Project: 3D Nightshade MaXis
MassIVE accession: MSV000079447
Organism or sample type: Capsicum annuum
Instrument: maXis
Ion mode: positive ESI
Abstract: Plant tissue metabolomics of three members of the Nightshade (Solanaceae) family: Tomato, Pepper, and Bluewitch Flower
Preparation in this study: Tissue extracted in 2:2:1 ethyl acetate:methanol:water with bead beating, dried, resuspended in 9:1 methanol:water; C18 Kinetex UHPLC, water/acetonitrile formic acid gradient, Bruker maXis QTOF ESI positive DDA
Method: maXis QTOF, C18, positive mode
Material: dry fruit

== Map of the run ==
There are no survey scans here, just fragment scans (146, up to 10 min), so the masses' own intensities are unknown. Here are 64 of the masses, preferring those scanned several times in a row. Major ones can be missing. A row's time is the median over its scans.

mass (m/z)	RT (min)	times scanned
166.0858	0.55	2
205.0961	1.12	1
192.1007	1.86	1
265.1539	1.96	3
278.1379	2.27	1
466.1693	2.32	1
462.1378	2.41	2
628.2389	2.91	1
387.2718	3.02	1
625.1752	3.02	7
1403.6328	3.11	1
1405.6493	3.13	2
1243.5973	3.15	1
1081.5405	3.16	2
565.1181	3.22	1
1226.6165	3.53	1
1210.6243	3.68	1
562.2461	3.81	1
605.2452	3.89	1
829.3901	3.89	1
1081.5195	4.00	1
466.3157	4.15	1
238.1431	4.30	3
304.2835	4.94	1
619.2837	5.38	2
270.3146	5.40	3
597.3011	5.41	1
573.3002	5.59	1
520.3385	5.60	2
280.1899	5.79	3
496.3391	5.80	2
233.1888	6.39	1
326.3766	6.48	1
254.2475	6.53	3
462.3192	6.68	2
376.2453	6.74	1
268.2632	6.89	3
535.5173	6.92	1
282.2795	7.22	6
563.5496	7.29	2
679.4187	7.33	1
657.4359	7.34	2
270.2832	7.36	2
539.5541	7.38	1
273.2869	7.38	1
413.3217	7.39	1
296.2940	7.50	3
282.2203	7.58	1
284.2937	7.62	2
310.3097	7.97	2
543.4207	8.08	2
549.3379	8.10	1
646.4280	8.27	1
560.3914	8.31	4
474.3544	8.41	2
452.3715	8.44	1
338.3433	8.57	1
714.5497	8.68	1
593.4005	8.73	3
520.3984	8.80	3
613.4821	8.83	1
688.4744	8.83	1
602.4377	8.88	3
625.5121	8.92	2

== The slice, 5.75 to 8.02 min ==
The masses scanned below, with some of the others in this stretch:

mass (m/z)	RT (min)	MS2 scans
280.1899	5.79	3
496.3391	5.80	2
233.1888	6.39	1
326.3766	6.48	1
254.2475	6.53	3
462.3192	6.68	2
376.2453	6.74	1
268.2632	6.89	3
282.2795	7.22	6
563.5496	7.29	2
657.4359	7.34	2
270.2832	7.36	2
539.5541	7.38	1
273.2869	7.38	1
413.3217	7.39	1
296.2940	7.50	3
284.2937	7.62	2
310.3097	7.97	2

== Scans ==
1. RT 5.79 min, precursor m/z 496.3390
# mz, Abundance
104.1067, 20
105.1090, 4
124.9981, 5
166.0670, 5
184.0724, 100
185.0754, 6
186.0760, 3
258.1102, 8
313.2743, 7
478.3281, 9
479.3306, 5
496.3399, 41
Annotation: Lipid: LPC 16:0 (C24H50NO7P, [M+H]+). Branching and the place of the chain on the backbone are not determined.
Peaks:
  496.3399: precursor
  478.3281: C24H49NO6P+
  313.2743: C19H37O3+
  184.0724: C5H15NO4P+
  104.1067: C5H14NO+

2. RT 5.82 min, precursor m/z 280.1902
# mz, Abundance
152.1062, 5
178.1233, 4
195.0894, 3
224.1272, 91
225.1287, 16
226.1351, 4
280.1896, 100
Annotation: Likely formula C16H25NO3 ([M+H]+, ion C16H26NO3+).
Peaks:
  280.1896: precursor
  224.1272: C12H18NO3+
  178.1233: C11H16NO+
  152.1062: C9H14NO+

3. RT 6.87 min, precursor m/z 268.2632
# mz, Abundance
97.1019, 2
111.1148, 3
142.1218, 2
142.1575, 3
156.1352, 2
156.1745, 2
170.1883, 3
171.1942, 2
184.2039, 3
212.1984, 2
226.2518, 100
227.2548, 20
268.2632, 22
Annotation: Composition C17H34NO+; not identified further.
Peaks:
  268.2632: precursor
  226.2518: C15H32N+
Possible structures for C17H33NO [M+H]+ (probability):
  CCCCC=CCCCCCCCCCNC(C)=O (in silico): 10%
  other: 90%

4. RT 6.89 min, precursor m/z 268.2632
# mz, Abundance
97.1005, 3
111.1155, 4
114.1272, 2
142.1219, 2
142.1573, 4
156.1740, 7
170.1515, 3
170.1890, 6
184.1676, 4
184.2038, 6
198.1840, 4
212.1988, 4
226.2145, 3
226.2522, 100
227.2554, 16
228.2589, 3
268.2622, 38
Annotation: Composition C17H34NO+; not identified further.
Peaks:
  268.2622: precursor
  226.2522: C15H32N+
  170.1890: C11H24N+
  156.1740: C10H22N+
Possible structures for C17H33NO [M+H]+ (probability):
  CCCCC=CCCCCCCCCCNC(C)=O (in silico): 10%
  other: 90%

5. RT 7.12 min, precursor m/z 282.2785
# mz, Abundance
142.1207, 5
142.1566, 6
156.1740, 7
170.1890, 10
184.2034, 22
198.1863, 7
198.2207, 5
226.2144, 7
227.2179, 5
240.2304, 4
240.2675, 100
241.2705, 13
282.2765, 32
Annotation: Composition C18H36NO+; not identified further.
Peaks:
  282.2765: precursor
  240.2675: C16H34N+
  240.2304: C15H30NO+
  198.2207: C13H28N+
  198.1863: C12H24NO+
  170.1890: C11H24N+
  156.1740: C10H22N+
Possible structures for C18H35NO [M+H]+ (probability):
  CCCCCCC=CCCCCCCCCNC(C)=O (in silico): 16%
  other: 84%

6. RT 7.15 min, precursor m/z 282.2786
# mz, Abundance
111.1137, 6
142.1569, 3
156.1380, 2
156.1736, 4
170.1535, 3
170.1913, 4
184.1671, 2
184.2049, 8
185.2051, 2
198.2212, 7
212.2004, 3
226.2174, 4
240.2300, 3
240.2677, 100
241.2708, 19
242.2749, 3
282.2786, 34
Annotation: Composition C18H36NO+; not identified further.
Peaks:
  282.2786: precursor
  240.2677: C16H34N+
  198.2212: C13H28N+
  184.2049: C12H26N+
Possible structures for C18H35NO [M+H]+ (probability):
  CCCCCCC=CCCCCCCCCNC(C)=O (in silico): 16%
  other: 84%

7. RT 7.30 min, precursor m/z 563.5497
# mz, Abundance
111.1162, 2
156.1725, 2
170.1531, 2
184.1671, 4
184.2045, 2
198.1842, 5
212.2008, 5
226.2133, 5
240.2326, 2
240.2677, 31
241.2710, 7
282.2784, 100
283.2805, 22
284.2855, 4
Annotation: Composition C36H71N2O2+; not identified further.
Peaks:
  282.2784: C18H36NO+
  240.2677: C16H34N+
  212.2008: C13H26NO+
  198.1842: C12H24NO+

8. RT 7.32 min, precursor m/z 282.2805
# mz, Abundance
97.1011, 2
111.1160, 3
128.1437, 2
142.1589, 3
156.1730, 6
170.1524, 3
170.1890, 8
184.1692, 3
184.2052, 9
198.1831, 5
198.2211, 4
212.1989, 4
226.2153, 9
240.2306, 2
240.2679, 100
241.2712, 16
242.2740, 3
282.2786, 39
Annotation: Composition C18H36NO+; not identified further.
Peaks:
  282.2786: precursor
  240.2679: C16H34N+
  226.2153: C14H28NO+
  184.2052: C12H26N+
  170.1890: C11H24N+
Possible structures for C18H35NO [M+H]+ (probability):
  CCCCCCC=CCCCCCCCCNC(C)=O (in silico): 16%
  other: 84%

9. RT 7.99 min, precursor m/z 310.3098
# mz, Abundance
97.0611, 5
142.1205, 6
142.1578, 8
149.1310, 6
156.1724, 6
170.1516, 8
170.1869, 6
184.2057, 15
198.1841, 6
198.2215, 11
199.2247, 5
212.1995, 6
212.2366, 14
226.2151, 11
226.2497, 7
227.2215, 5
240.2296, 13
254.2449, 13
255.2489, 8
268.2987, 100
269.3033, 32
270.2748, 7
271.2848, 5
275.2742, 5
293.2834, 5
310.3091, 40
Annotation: Composition C20H40NO+; not identified further.
Peaks:
  310.3091: precursor
  293.2834: C20H37O+
  275.2742: C20H35+
  268.2987: C18H38N+
  226.2151: C14H28NO+
  212.2366: C14H30N+
  212.1995: C13H26NO+
  198.2215: C13H28N+
  198.1841: C12H24NO+
  184.2057: C12H26N+
  142.1578: C9H20N+

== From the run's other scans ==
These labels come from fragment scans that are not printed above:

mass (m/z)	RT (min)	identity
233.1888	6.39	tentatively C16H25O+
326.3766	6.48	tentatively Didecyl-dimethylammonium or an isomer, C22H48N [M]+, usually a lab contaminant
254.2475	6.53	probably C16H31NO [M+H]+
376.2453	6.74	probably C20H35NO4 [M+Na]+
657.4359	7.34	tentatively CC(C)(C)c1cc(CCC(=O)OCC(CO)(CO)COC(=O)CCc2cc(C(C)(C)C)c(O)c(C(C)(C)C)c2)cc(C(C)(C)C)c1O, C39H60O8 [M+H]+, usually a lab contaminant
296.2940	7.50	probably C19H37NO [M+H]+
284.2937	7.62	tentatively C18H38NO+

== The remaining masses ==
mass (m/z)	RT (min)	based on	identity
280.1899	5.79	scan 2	probably C16H25NO3 [M+H]+
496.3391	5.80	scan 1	LPC 16:0, C24H50NO7P [M+H]+
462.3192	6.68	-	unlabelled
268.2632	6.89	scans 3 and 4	C17H34NO+
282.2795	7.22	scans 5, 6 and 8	C18H36NO+
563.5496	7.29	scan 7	C36H71N2O2+
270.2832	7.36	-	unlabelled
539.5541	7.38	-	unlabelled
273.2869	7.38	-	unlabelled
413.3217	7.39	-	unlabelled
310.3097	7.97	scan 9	C20H40NO+